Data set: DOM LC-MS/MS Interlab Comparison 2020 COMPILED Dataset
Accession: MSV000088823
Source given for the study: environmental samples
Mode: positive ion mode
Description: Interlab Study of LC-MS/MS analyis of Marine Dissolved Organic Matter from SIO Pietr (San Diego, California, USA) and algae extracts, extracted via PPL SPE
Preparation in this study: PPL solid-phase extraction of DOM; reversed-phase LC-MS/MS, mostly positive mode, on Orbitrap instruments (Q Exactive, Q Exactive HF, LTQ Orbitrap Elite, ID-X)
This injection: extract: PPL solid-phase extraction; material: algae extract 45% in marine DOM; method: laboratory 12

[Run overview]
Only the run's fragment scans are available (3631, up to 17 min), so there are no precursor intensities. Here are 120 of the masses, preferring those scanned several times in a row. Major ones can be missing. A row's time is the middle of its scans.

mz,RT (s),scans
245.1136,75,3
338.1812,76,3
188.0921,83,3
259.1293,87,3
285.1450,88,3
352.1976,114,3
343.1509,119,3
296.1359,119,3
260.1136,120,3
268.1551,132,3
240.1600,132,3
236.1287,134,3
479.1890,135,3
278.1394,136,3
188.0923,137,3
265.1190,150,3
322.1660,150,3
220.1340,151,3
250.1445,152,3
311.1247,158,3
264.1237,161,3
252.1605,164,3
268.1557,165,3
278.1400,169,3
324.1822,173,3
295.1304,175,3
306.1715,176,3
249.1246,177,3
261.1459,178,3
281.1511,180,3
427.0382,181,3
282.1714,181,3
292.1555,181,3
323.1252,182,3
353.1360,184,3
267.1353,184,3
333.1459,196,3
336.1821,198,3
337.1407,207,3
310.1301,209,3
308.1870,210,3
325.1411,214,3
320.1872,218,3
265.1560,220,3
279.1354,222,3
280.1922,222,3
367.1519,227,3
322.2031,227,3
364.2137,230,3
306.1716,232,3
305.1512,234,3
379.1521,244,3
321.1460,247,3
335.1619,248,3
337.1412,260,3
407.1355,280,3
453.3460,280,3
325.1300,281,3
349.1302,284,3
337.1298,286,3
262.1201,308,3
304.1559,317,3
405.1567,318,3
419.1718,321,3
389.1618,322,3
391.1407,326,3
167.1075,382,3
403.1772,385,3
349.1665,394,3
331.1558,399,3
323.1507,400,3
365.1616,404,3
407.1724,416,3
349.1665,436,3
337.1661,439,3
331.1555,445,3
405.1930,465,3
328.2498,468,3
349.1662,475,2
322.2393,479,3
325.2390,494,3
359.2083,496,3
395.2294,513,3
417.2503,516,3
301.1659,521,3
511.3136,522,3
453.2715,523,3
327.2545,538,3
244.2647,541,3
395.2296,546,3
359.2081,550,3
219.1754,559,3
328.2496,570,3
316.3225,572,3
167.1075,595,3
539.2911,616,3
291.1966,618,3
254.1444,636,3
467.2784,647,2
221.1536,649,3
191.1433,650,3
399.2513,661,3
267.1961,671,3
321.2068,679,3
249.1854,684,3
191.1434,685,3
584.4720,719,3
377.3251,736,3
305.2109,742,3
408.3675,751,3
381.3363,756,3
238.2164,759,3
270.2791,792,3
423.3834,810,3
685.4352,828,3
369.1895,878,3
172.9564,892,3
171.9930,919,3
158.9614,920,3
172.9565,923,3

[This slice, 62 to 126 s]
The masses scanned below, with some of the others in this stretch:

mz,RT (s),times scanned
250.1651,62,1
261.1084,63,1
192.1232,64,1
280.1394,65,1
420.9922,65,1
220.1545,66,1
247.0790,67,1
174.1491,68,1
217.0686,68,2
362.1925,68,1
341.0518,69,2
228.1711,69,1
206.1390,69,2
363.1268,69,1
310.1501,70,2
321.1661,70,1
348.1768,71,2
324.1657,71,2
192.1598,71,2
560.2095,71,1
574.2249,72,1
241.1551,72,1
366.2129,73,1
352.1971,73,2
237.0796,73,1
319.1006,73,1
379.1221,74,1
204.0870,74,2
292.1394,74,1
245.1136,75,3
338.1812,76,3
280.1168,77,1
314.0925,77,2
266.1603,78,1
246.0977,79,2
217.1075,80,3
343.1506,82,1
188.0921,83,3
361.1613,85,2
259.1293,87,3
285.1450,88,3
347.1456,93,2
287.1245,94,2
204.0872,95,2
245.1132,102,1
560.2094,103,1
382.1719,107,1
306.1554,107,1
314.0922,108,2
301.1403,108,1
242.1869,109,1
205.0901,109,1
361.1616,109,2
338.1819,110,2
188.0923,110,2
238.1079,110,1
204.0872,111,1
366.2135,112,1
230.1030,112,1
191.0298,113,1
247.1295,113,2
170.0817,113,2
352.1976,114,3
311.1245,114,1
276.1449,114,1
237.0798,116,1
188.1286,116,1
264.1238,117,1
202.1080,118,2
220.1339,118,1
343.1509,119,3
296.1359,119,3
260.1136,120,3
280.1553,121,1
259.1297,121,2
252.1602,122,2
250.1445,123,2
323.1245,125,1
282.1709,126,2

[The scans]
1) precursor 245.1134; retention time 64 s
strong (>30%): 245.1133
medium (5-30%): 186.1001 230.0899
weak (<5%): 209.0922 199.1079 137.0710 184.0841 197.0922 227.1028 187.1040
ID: [M+H]+ of C10H16N2O5, probably Palythine, COC1=C(NCC(=O)O)CC(O)(CO)CC1=N. (p = 0.79). Class: Carboxylic acids and derivatives.
Chance of each structure for C10H16N2O5 [M+H]+:
- Palythine, COC1=C(NCC(=O)O)CC(O)(CO)CC1=N 0.79
- not listed 0.21
Assigned peaks:
- m/z 137.0710 C7H9N2O+ loss of C3H8O4
- m/z 197.0922 C9H13N2O3+ loss of CH4O2
- m/z 199.1079 C9H15N2O3+ loss of CH2O2
- m/z 209.0922 C10H13N2O3+ loss of 2 H2O
- m/z 227.1028 C10H15N2O4+ loss of H2O
- m/z 230.0899 C9H14N2O5+•
- m/z 245.1133 C10H17N2O5+ (precursor)

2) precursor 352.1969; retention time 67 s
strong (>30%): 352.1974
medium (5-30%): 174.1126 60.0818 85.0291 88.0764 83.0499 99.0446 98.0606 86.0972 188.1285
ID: Composition C15H30NO8+; not identified further. This scan alone may not settle the call. (p = 0.91).
Assigned peaks:
- m/z 60.0818 C3H10N+
- m/z 83.0499 C5H7O+
- m/z 85.0291 C4H5O2+
- m/z 86.0972 C5H12N+
- m/z 88.0764 C4H10NO+
- m/z 98.0606 C5H8NO+
- m/z 99.0446 C5H7O2+
- m/z 174.1126 C8H16NO3+ loss of C7H14O5
- m/z 188.1285 C9H18NO3+ loss of C6H12O5
- m/z 352.1974 C15H30NO8+ (precursor)

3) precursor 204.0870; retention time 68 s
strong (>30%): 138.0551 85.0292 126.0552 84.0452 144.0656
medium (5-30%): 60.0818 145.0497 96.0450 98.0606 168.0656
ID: [M+H-H2O]+ of C8H15NO6; best candidate, uncertain: N-acetylglucosamine, CC(=O)NC1C(O)OC(CO)C(O)C1O. (p = 0.56). Class: Organooxygen compounds.
Chance of each structure:
- N-acetylglucosamine, CC(=O)NC1C(O)OC(CO)C(O)C1O as [M+H-H2O]+ 0.56
- N-Acetyl-glucopyranosylamine, CC(=O)NC1OC(CO)C(O)C(O)C1O as [M+H-H2O]+ 0.09
- CC1=NC2C(O1)OC(CO)C(O)C2O as [M+H]+ 0.03
- not listed 0.32
Assigned peaks:
- m/z 60.0818 C3H10N+ loss of C5H4O5
- m/z 84.0452 C4H6NO+ loss of C4H8O4
- m/z 85.0292 C4H5O2+ loss of C4H9NO3
- m/z 96.0450 C5H6NO+ loss of C3H8O4
- m/z 98.0606 C5H8NO+ loss of C3H6O4
- m/z 126.0552 C6H8NO2+ loss of C2H6O3
- m/z 138.0551 C7H8NO2+
- m/z 144.0656 C6H10NO3+ loss of C2H4O2
- m/z 145.0497 C6H9O4+ loss of C2H5NO
- m/z 168.0656 C8H10NO3+ loss of 2 H2O

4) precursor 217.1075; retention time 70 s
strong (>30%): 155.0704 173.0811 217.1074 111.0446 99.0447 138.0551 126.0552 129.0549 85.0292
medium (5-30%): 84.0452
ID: Ion formula probably C9H14N4NaO+.

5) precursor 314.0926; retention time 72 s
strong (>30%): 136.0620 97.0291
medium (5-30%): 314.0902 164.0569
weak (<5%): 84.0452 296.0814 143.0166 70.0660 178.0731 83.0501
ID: [M+H]+ of C11H15N5O4S, probably 5'-Deoxy-5'-(methylsulfinyl)adenosine, C[S+]([O-])CC1OC(n2cnc3c(N)ncnc32)C(O)C1O. (p = 0.70). Class: 5'-deoxyribonucleosides.
Chance of each structure for C11H15N5O4S [M+H]+:
- 5'-Deoxy-5'-(methylsulfinyl)adenosine, C[S+]([O-])CC1OC(n2cnc3c(N)ncnc32)C(O)C1O 0.70
- not listed 0.30
Assigned peaks:
- m/z 84.0452 C4H6NO+
- m/z 97.0291 C5H5O2+
- m/z 164.0569 C6H6N5O+ loss of C5H10O3S
- m/z 296.0814 C11H14N5O3S+ loss of H2O
- m/z 314.0902 C11H16N5O4S+ (precursor)

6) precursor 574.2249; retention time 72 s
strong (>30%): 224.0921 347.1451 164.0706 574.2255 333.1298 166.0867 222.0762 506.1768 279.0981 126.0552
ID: Candidate ion formulas, none certain: C36H32NO6+ 0.72; C28H36N3O8S+ 0.19; C22H37N3NaO13+ 0.08. If C36H32NO6+: fragments: 506.1768 C35H24NO3+, 347.1451 C26H19O+, 333.1298 C25H17O+, 224.0921 C11H14NO4+, 222.0762 C11H12NO4+, 166.0867 C9H12NO2+, 164.0706 C9H10NO2+, 126.0552 C6H8NO2+.

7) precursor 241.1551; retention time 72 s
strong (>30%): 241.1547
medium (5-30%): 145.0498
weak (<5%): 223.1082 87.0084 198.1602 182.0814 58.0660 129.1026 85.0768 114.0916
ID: Ion formula probably C12H21N2O3+. The call may need more than this one scan. (p = 0.76).
Assigned peaks:
- m/z 58.0660 C3H8N+ loss of C9H13NO3
- m/z 85.0768 C4H9N2+ loss of C8H12O3
- m/z 87.0084 C3H3O3+ loss of C9H18N2
- m/z 114.0916 C6H12NO+ loss of C6H9NO2
- m/z 129.1026 C6H13N2O+ loss of C6H8O2
- m/z 182.0814 C9H12NO3+ loss of C3H9N
- m/z 241.1547 C12H21N2O3+ (precursor)

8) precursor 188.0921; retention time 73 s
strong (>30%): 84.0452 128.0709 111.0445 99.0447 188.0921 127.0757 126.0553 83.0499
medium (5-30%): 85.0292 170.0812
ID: Composition C8H14NO4+; not identified further. (p = 0.92).
Assigned peaks:
- m/z 83.0499 C5H7O+ loss of C3H7NO3
- m/z 84.0452 C4H6NO+ loss of C4H8O3
- m/z 85.0292 C4H5O2+ loss of C4H9NO2
- m/z 99.0447 C5H7O2+ loss of C3H7NO2
- m/z 111.0445 C6H7O2+ loss of C2H7NO2
- m/z 126.0553 C6H8NO2+ loss of C2H6O2
- m/z 127.0757 C7H11O2+ loss of CH3NO2
- m/z 128.0709 C6H10NO2+ loss of C2H4O2
- m/z 170.0812 C8H12NO3+ loss of H2O
- m/z 188.0921 C8H14NO4+ (precursor)

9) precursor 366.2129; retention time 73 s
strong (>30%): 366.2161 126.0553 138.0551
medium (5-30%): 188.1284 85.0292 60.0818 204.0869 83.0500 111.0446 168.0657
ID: C16H32NO8+; most likely C16H31NO8 as [M+H]+. No structure assigned. (p = 0.70).
Assigned peaks:
- m/z 60.0818 C3H10N+
- m/z 83.0500 C5H7O+
- m/z 85.0292 C4H5O2+
- m/z 111.0446 C6H7O2+
- m/z 126.0553 C6H8NO2+
- m/z 138.0551 C7H8NO2+
- m/z 168.0657 C8H10NO3+
- m/z 188.1284 C9H18NO3+ loss of C7H14O5
- m/z 204.0869 C8H14NO5+ loss of C8H18O3
- m/z 366.2161 C16H32NO8+ (precursor)

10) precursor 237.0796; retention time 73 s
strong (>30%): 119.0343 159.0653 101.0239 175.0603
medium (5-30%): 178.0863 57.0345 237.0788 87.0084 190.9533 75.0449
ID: Candidate ion formulas, none certain: C9H17O5S+ 0.40. Small ions: 101.0239 C4H5O3+, 87.0084 C3H3O3+, 75.0449 C3H7O2+, 57.0345 C3H5O+.

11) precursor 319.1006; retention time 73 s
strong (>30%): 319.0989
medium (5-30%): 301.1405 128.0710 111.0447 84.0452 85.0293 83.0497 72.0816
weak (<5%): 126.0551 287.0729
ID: Small ions: 85.0293 C4H5O2+, 84.0452 C4H6NO+, 72.0816 C4H10N+. Commonly read as 84.0452 (glutamate or glutamine fragment), though other structures fit.

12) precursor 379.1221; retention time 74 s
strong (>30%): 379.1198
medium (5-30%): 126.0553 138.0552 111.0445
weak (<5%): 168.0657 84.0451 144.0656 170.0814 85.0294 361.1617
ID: Small ions: 144.0656 C6H10NO3+, 85.0294 C4H5O2+, 84.0451 C4H6NO+. Commonly read as 84.0451 (glutamate or glutamine fragment), though other structures fit.

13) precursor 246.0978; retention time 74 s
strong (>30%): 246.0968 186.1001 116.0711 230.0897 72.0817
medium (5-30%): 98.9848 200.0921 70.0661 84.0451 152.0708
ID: Composition C10H16NO6+; not identified further. (p = 0.93).
Assigned peaks:
- m/z 70.0661 C4H8N+ loss of C6H8O6
- m/z 72.0817 C4H10N+ loss of C6H6O6
- m/z 84.0451 C4H6NO+ loss of C6H10O5
- m/z 116.0711 C5H10NO2+ loss of C5H6O4
- m/z 152.0708 C8H10NO2+ loss of C2H6O4
- m/z 200.0921 C9H14NO4+ loss of CH2O2
- m/z 246.0968 C10H16NO6+ (precursor)

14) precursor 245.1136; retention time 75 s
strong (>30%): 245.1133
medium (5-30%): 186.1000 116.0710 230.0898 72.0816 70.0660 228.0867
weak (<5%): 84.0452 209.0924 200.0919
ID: Tentatively palythine, COC1C(=N)CC(O)(CO)CC1=NCC(=O)O or a related isomer (C10H16N2O5, [M+H]+). (p = 0.66).
Chance of each structure for C10H16N2O5 [M+H]+:
- palythine, COC1C(=N)CC(O)(CO)CC1=NCC(=O)O 0.41
- not listed 0.59
Assigned peaks:
- m/z 70.0660 C4H8N+ loss of C6H9NO5
- m/z 72.0816 C4H10N+ loss of C6H7NO5
- m/z 84.0452 C4H6NO+ loss of C6H11NO4
- m/z 116.0710 C5H10NO2+ loss of C5H7NO3
- m/z 200.0919 C9H14NO4+ loss of CH3NO
- m/z 209.0924 C10H13N2O3+ loss of 2 H2O
- m/z 228.0867 C10H14NO5+ loss of NH3
- m/z 230.0898 C9H14N2O5+•
- m/z 245.1133 C10H17N2O5+ (precursor)

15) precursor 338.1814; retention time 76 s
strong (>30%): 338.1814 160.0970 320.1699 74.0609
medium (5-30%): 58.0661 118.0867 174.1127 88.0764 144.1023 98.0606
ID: C14H28NO8+; most likely C14H27NO8 as [M+H]+. No structure assigned. (p = 0.96).
Assigned peaks:
- m/z 58.0661 C3H8N+
- m/z 74.0609 C3H8NO+
- m/z 88.0764 C4H10NO+
- m/z 98.0606 C5H8NO+
- m/z 118.0867 C5H12NO2+
- m/z 144.1023 C7H14NO2+ loss of C7H14O6
- m/z 160.0970 C7H14NO3+ loss of C7H14O5
- m/z 174.1127 C8H16NO3+ loss of C6H12O5
- m/z 338.1814 C14H28NO8+ (precursor)

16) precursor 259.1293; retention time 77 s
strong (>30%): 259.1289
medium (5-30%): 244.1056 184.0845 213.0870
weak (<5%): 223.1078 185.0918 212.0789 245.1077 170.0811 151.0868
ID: C11H19N2O5+; most likely C11H18N2O5 as [M+H]+. No structure assigned. (p = 1.00).
Chance of each structure for C11H18N2O5 [M+H]+:
- aplysiapalythine C, CN=C1CC(O)(CO)CC(NCC(=O)O)=C1OC 0.29
- COC1=C(NC=C(O)CO)CC(O)(CO)CC1=N (in silico) 0.06
- not listed 0.65
Assigned peaks:
- m/z 151.0868 C8H11N2O+ loss of C3H8O4
- m/z 184.0845 C8H12N2O3+•
- m/z 213.0870 C9H13N2O4+ loss of C2H6O
- m/z 223.1078 C11H15N2O3+ loss of 2 H2O
- m/z 244.1056 C10H16N2O5+•
- m/z 259.1289 C11H19N2O5+ (precursor)

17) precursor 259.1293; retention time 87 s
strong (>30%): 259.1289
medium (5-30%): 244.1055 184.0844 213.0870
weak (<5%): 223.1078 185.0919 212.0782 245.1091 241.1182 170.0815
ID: C11H19N2O5+; most likely C11H18N2O5 as [M+H]+. No structure assigned. (p = 0.99).
Chance of each structure for C11H18N2O5 [M+H]+:
- aplysiapalythine C, CN=C1CC(O)(CO)CC(NCC(=O)O)=C1OC 0.29
- COC1=C(NC=C(O)CO)CC(O)(CO)CC1=N (in silico) 0.06
- not listed 0.65
Assigned peaks:
- m/z 170.0815 C8H12NO3+ loss of C3H7NO2
- m/z 184.0844 C8H12N2O3+•
- m/z 213.0870 C9H13N2O4+ loss of C2H6O
- m/z 223.1078 C11H15N2O3+ loss of 2 H2O
- m/z 244.1055 C10H16N2O5+•
- m/z 259.1289 C11H19N2O5+ (precursor)

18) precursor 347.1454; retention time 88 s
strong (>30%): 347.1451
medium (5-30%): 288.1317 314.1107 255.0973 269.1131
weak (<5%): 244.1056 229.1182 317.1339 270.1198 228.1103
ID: C14H23N2O8+; most likely C14H22N2O8 as [M+H]+. No structure assigned. (p = 0.97). Class: Carboxylic acids and derivatives.
Chance of each structure for C14H22N2O8 [M+H]+:
- Porphyra-334, COC1=C(NC(C(=O)O)C(C)O)CC(O)(CO)CC1=NCC(=O)O 0.12
- not listed 0.88
Assigned peaks:
- m/z 228.1103 C7H18NO7+ loss of C7H5NO
- m/z 229.1182 C10H17N2O4+ loss of C4H6O4
- m/z 244.1056 C7H18NO8+ loss of C7H5N
- m/z 269.1131 C12H17N2O5+ loss of C2H6O3
- m/z 270.1198 C9H20NO8+ loss of C5H3N
- m/z 288.1317 C12H20N2O6+•
- m/z 347.1451 C14H23N2O8+ (precursor)

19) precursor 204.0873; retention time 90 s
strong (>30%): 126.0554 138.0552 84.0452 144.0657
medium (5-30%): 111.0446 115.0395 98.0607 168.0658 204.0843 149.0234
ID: Composition C8H14NO5+; not identified further. (p = 1.00).
Assigned peaks:
- m/z 84.0452 C4H6NO+ loss of C4H8O4
- m/z 98.0607 C5H8NO+ loss of C3H6O4
- m/z 111.0446 C6H7O2+ loss of C2H7NO3
- m/z 115.0395 C5H7O3+ loss of C3H7NO2
- m/z 126.0554 C6H8NO2+ loss of C2H6O3
- m/z 138.0552 C7H8NO2+
- m/z 144.0657 C6H10NO3+ loss of C2H4O2
- m/z 168.0658 C8H10NO3+ loss of 2 H2O

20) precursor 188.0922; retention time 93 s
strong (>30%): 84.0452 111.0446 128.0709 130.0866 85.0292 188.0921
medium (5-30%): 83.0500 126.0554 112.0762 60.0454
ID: Composition C8H14NO4+; not identified further. (p = 1.00).
Assigned peaks:
- m/z 60.0454 C2H6NO+ loss of C6H8O3
- m/z 83.0500 C5H7O+ loss of C3H7NO3
- m/z 84.0452 C4H6NO+ loss of C4H8O3
- m/z 85.0292 C4H5O2+ loss of C4H9NO2
- m/z 111.0446 C6H7O2+ loss of C2H7NO2
- m/z 112.0762 C6H10NO+ loss of C2H4O3
- m/z 126.0554 C6H8NO2+ loss of C2H6O2
- m/z 128.0709 C6H10NO2+ loss of C2H4O2
- m/z 130.0866 C6H12NO2+ loss of C2H2O2
- m/z 188.0921 C8H14NO4+ (precursor)

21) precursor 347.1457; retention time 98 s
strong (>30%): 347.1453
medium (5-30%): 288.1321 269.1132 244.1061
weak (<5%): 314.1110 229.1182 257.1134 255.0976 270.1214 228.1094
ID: C14H23N2O8+; most likely C14H22N2O8 as [M+H]+. No structure assigned. (p = 0.96). Class: Carboxylic acids and derivatives.
Chance of each structure for C14H22N2O8 [M+H]+:
- Porphyra-334, COC1=C(NC(C(=O)O)C(C)O)CC(O)(CO)CC1=NCC(=O)O 0.12
- not listed 0.88
Assigned peaks:
- m/z 228.1094 C7H18NO7+ loss of C7H5NO
- m/z 229.1182 C10H17N2O4+ loss of C4H6O4
- m/z 244.1061 C10H16N2O5+•
- m/z 255.0976 C11H15N2O5+ loss of C3H8O3
- m/z 257.1134 C11H17N2O5+ loss of C3H6O3
- m/z 269.1132 C12H17N2O5+ loss of C2H6O3
- m/z 270.1214 C9H20NO8+ loss of C5H3N
- m/z 288.1321 C12H20N2O6+•
- m/z 314.1110 C13H18N2O7+•
- m/z 347.1453 C14H23N2O8+ (precursor)

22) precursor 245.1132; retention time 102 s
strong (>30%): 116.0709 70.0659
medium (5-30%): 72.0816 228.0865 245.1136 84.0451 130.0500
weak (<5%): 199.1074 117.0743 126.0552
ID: Composition C10H17N2O5+; not identified further. (p = 1.00). Class: Carboxylic acids and derivatives.
Assigned peaks:
- m/z 70.0659 C4H8N+ loss of C6H9NO5
- m/z 72.0816 C4H10N+ loss of C6H7NO5
- m/z 84.0451 C4H6NO+ loss of C6H11NO4
- m/z 116.0709 C5H10NO2+ loss of C5H7NO3
- m/z 130.0500 C5H8NO3+ loss of C5H9NO2
- m/z 245.1136 C10H17N2O5+ (precursor)

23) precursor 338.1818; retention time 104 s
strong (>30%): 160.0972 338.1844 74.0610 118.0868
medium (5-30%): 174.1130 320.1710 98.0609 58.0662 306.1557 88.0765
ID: Composition C14H28NO8+; not identified further. (p = 1.00). Class: Organooxygen compounds.
Assigned peaks:
- m/z 58.0662 C3H8N+
- m/z 74.0610 C3H8NO+
- m/z 88.0765 C4H10NO+
- m/z 98.0609 C5H8NO+
- m/z 118.0868 C5H12NO2+
- m/z 160.0972 C7H14NO3+ loss of C7H14O5
- m/z 174.1130 C8H16NO3+ loss of C6H12O5
- m/z 306.1557 C13H24NO7+ loss of CH4O
- m/z 320.1710 C14H26NO7+ loss of H2O
- m/z 338.1844 C14H28NO8+ (precursor)

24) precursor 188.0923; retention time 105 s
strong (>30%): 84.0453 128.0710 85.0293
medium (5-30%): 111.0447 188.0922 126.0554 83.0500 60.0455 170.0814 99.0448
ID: Composition C8H14NO4+; not identified further. (p = 1.00). Class: Organooxygen compounds.
Assigned peaks:
- m/z 60.0455 C2H6NO+ loss of C6H8O3
- m/z 83.0500 C5H7O+ loss of C3H7NO3
- m/z 84.0453 C4H6NO+ loss of C4H8O3
- m/z 85.0293 C4H5O2+ loss of C4H9NO2
- m/z 99.0448 C5H7O2+ loss of C3H7NO2
- m/z 111.0447 C6H7O2+ loss of C2H7NO2
- m/z 126.0554 C6H8NO2+ loss of C2H6O2
- m/z 128.0710 C6H10NO2+ loss of C2H4O2
- m/z 170.0814 C8H12NO3+ loss of H2O
- m/z 188.0922 C8H14NO4+ (precursor)

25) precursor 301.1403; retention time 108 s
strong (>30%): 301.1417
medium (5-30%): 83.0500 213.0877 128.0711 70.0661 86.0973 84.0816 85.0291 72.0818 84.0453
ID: Composition C13H21N2O6+; not identified further. (p = 0.91).
Assigned peaks:
- m/z 70.0661 C4H8N+
- m/z 72.0818 C4H10N+
- m/z 83.0500 C5H7O+
- m/z 84.0453 C4H6NO+
- m/z 84.0816 C5H10N+
- m/z 85.0291 C4H5O2+
- m/z 86.0973 C5H12N+
- m/z 128.0711 C6H10NO2+ loss of C7H11NO4
- m/z 213.0877 C9H13N2O4+ loss of C4H8O2
- m/z 301.1417 C13H21N2O6+ (precursor)

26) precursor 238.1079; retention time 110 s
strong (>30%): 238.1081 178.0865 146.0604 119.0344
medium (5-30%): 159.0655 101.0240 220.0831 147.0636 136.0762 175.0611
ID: C12H16NO4+; most likely C12H15NO4 as [M+H]+. No structure assigned. (p = 0.93). Class: Carboxylic acids and derivatives.
Assigned peaks:
- m/z 101.0240 C4H5O3+ loss of C8H11NO
- m/z 119.0344 C4H7O4+ loss of C8H9N
- m/z 136.0762 C8H10NO+ loss of C4H6O3
- m/z 146.0604 C9H8NO+ loss of C3H8O3
- m/z 159.0655 C7H11O4+ loss of C5H5N
- m/z 178.0865 C10H12NO2+ loss of C2H4O2
- m/z 238.1081 C12H16NO4+ (precursor)

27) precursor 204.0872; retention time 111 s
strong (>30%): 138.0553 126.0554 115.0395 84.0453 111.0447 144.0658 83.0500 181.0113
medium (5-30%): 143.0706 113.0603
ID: Composition C8H14NO5+; not identified further. (p = 1.00).
Assigned peaks:
- m/z 83.0500 C5H7O+ loss of C3H7NO4
- m/z 84.0453 C4H6NO+ loss of C4H8O4
- m/z 111.0447 C6H7O2+ loss of C2H7NO3
- m/z 113.0603 C6H9O2+ loss of C2H5NO3
- m/z 115.0395 C5H7O3+ loss of C3H7NO2
- m/z 126.0554 C6H8NO2+ loss of C2H6O3
- m/z 138.0553 C7H8NO2+
- m/z 143.0706 C7H11O3+ loss of CH3NO2
- m/z 144.0658 C6H10NO3+ loss of C2H4O2

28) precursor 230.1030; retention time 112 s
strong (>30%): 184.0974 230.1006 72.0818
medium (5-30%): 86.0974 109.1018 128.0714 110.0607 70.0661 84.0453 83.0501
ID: Composition C10H16NO5+; not identified further. (p = 1.00).
Assigned peaks:
- m/z 70.0661 C4H8N+ loss of C6H8O5
- m/z 72.0818 C4H10N+ loss of C6H6O5
- m/z 83.0501 C5H7O+ loss of C5H9NO4
- m/z 84.0453 C4H6NO+ loss of C6H10O4
- m/z 86.0974 C5H12N+ loss of C5H4O5
- m/z 109.1018 C8H13+ loss of C2H3NO5
- m/z 110.0607 C6H8NO+ loss of C4H8O4
- m/z 128.0714 C6H10NO2+ loss of C4H6O3
- m/z 184.0974 C9H14NO3+ loss of CH2O2

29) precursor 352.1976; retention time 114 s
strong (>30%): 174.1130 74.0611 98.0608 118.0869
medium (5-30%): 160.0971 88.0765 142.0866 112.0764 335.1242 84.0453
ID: C15H30NO8+; most likely C15H29NO8 as [M+H]+. No structure assigned. (p = 0.97).
Assigned peaks:
- m/z 74.0611 C3H8NO+
- m/z 84.0453 C4H6NO+
- m/z 88.0765 C4H10NO+
- m/z 98.0608 C5H8NO+
- m/z 112.0764 C6H10NO+
- m/z 118.0869 C5H12NO2+
- m/z 142.0866 C7H12NO2+
- m/z 160.0971 C7H14NO3+ loss of C8H16O5
- m/z 174.1130 C8H16NO3+ loss of C7H14O5

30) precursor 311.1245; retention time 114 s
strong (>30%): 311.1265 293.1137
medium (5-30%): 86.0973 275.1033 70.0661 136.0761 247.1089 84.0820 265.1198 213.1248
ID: C14H19N2O6+; most likely C14H18N2O6 as [M+H]+. No structure assigned. (p = 0.95). Class: Carboxylic acids and derivatives.
Assigned peaks:
- m/z 70.0661 C4H8N+
- m/z 84.0820 C5H10N+
- m/z 86.0973 C5H12N+
- m/z 136.0761 C8H10NO+ loss of C6H9NO5
- m/z 213.1248 C10H17N2O3+ loss of C4H2O3
- m/z 247.1089 C13H15N2O3+ loss of CH2O2 + H2O
- m/z 265.1198 C13H17N2O4+ loss of CH2O2
- m/z 275.1033 C14H15N2O4+ loss of 2 H2O
- m/z 293.1137 C14H17N2O5+ loss of H2O
- m/z 311.1265 C14H19N2O6+ (precursor)

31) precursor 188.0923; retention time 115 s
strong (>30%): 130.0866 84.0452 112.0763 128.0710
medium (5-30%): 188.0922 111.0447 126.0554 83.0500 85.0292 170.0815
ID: Composition C8H14NO4+; not identified further. (p = 1.00).
Assigned peaks:
- m/z 83.0500 C5H7O+ loss of C3H7NO3
- m/z 84.0452 C4H6NO+ loss of C4H8O3
- m/z 85.0292 C4H5O2+ loss of C4H9NO2
- m/z 111.0447 C6H7O2+ loss of C2H7NO2
- m/z 112.0763 C6H10NO+ loss of C2H4O3
- m/z 126.0554 C6H8NO2+ loss of C2H6O2
- m/z 128.0710 C6H10NO2+ loss of C2H4O2
- m/z 130.0866 C6H12NO2+ loss of C2H2O2
- m/z 170.0815 C8H12NO3+ loss of H2O
- m/z 188.0922 C8H14NO4+ (precursor)

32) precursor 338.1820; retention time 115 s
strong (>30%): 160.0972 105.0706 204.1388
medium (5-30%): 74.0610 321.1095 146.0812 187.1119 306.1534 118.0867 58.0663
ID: C14H28NO8+; most likely C14H27NO8 as [M+H]+. No structure assigned. (p = 0.96). Class: Organooxygen compounds.
Assigned peaks:
- m/z 58.0663 C3H8N+
- m/z 74.0610 C3H8NO+
- m/z 105.0706 C8H9+
- m/z 118.0867 C5H12NO2+
- m/z 146.0812 C6H12NO3+ loss of C8H16O5
- m/z 160.0972 C7H14NO3+ loss of C7H14O5
- m/z 187.1119 C13H15O+
- m/z 204.1388 C13H18NO+

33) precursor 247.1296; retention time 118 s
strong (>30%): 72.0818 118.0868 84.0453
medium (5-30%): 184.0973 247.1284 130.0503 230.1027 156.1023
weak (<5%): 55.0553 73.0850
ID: [M+H]+ of C10H18N2O5, probably gamma-glutamylvaline, CC(C)C(NC(=O)CCC(N)C(=O)O)C(=O)O. (p = 0.71). Class: Carboxylic acids and derivatives.
Chance of each structure for C10H18N2O5 [M+H]+:
- gamma-glutamylvaline, CC(C)C(NC(=O)CCC(N)C(=O)O)C(=O)O 0.71
- 2-amino-5-[[(1S)-1-carboxybutyl]amino]-5-oxopentanoic acid, CCCC(NC(=O)CCC(N)C(=O)O)C(=O)O 0.04
- not listed 0.25
Assigned peaks:
- m/z 72.0818 C4H10N+ valine immonium
- m/z 84.0453 C4H6NO+ loss of C6H13NO4
- m/z 118.0868 C5H12NO2+ loss of C5H7NO3
- m/z 130.0503 C5H8NO3+ loss of C5H11NO2
- m/z 156.1023 C8H14NO2+ loss of C2H5NO3
- m/z 184.0973 C9H14NO3+ loss of CH5NO2
- m/z 230.1027 C10H16NO5+ loss of NH3
- m/z 247.1284 C10H19N2O5+ (precursor)

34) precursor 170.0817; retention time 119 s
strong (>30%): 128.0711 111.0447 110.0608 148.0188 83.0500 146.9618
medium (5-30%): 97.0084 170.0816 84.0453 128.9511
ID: Composition C8H12NO3+; not identified further. (p = 1.00).
Assigned peaks:
- m/z 83.0500 C5H7O+ loss of C3H5NO2
- m/z 84.0453 C4H6NO+ loss of C4H6O2
- m/z 110.0608 C6H8NO+ loss of C2H4O2
- m/z 111.0447 C6H7O2+ loss of C2H5NO
- m/z 128.0711 C6H10NO2+ loss of C2H2O
- m/z 170.0816 C8H12NO3+ (precursor)

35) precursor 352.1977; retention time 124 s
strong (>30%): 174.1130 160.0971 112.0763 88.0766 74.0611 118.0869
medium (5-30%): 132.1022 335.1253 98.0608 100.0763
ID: C15H30NO8+; most likely C15H29NO8 as [M+H]+. No structure assigned. (p = 0.94).
Assigned peaks:
- m/z 74.0611 C3H8NO+
- m/z 88.0766 C4H10NO+
- m/z 98.0608 C5H8NO+
- m/z 100.0763 C5H10NO+
- m/z 112.0763 C6H10NO+
- m/z 118.0869 C5H12NO2+
- m/z 132.1022 C6H14NO2+
- m/z 160.0971 C7H14NO3+ loss of C8H16O5
- m/z 174.1130 C8H16NO3+ loss of C7H14O5

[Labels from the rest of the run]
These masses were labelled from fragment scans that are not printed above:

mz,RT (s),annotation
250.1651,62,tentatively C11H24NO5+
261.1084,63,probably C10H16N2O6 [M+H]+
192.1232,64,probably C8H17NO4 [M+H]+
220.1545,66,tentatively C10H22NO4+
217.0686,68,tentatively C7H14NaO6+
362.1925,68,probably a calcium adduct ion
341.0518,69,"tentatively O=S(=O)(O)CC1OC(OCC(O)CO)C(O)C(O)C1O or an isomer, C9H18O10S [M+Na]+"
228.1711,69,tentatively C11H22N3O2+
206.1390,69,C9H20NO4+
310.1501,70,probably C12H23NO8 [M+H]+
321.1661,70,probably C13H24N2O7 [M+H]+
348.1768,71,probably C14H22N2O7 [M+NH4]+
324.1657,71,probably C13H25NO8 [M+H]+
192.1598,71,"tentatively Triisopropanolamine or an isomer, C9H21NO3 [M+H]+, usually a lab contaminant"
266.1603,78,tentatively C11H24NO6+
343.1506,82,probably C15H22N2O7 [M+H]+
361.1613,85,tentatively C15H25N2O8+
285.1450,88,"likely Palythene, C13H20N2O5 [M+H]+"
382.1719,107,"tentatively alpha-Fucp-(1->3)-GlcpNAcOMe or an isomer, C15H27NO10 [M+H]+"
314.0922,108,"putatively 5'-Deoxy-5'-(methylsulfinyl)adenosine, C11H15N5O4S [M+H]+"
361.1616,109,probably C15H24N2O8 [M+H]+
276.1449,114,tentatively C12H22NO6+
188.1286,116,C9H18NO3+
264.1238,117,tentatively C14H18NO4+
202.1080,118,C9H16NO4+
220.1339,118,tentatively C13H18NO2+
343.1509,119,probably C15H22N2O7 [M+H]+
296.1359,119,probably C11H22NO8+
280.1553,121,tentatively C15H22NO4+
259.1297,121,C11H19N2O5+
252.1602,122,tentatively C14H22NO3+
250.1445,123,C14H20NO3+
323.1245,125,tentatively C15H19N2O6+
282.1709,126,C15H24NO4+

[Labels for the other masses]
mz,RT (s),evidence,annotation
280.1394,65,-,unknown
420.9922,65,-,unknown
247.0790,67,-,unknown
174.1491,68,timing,"probably [M+H-H2O]+ of the molecule that gives 192.1598 (tentatively Triisopropanolamine or an isomer), usually a lab contaminant"
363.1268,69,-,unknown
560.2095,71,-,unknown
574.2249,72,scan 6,unknown
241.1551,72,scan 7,tentatively C12H21N2O3+
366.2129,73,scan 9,probably C16H31NO8 [M+H]+
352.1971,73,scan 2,probably C15H30NO8+
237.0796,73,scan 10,unknown
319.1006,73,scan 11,unknown
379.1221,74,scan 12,unknown
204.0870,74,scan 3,"tentatively N-acetylglucosamine, C8H15NO6 [M+H-H2O]+"
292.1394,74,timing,probably [M+H-H2O]+ of the molecule that gives 310.1501 (C12H23NO8)
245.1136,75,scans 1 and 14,"likely Palythine, C10H16N2O5 [M+H]+"
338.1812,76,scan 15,probably C14H27NO8 [M+H]+
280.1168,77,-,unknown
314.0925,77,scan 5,"likely 5'-Deoxy-5'-(methylsulfinyl)adenosine, C11H15N5O4S [M+H]+"
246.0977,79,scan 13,C10H16NO6+
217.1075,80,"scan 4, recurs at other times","tentatively C9H14N4NaO+ (perhaps background, or a peak's tail)"
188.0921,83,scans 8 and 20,C8H14NO4+
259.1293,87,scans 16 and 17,probably C11H18N2O5 [M+H]+
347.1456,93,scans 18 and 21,probably C14H22N2O8 [M+H]+
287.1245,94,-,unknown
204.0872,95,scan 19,C8H14NO5+
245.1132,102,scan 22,C10H17N2O5+
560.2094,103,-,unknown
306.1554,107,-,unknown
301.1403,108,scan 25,C13H21N2O6+
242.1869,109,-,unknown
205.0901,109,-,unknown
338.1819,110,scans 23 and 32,probably C14H27NO8 [M+H]+
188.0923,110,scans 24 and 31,C8H14NO4+
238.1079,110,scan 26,probably C12H15NO4 [M+H]+
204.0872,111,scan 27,C8H14NO5+
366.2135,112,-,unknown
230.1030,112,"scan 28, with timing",probably [M+H-NH3]+ of the molecule that gives 247.1295 (likely gamma-glutamylvaline)
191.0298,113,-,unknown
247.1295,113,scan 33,"likely gamma-glutamylvaline, C10H18N2O5 [M+H]+"
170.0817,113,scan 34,C8H12NO3+
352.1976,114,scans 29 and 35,probably C15H29NO8 [M+H]+
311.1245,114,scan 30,probably C14H18N2O6 [M+H]+
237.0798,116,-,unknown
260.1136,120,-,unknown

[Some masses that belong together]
- At 70 s, 2 masses probably come from one molecule, C12H23NO8: 310.1501 [M+H]+ and 292.1394 [M+H-H2O]+.
- At 71 s, 2 masses probably come from one molecule, tentatively Triisopropanolamine or an isomer (C9H21NO3), usually a lab contaminant: 192.1598 [M+H]+ and 174.1491 [M+H-H2O]+.
- At 113 s, 2 masses probably come from one molecule, likely gamma-glutamylvaline (C10H18N2O5): 247.1295 [M+H]+ and 230.1030 [M+H-NH3]+.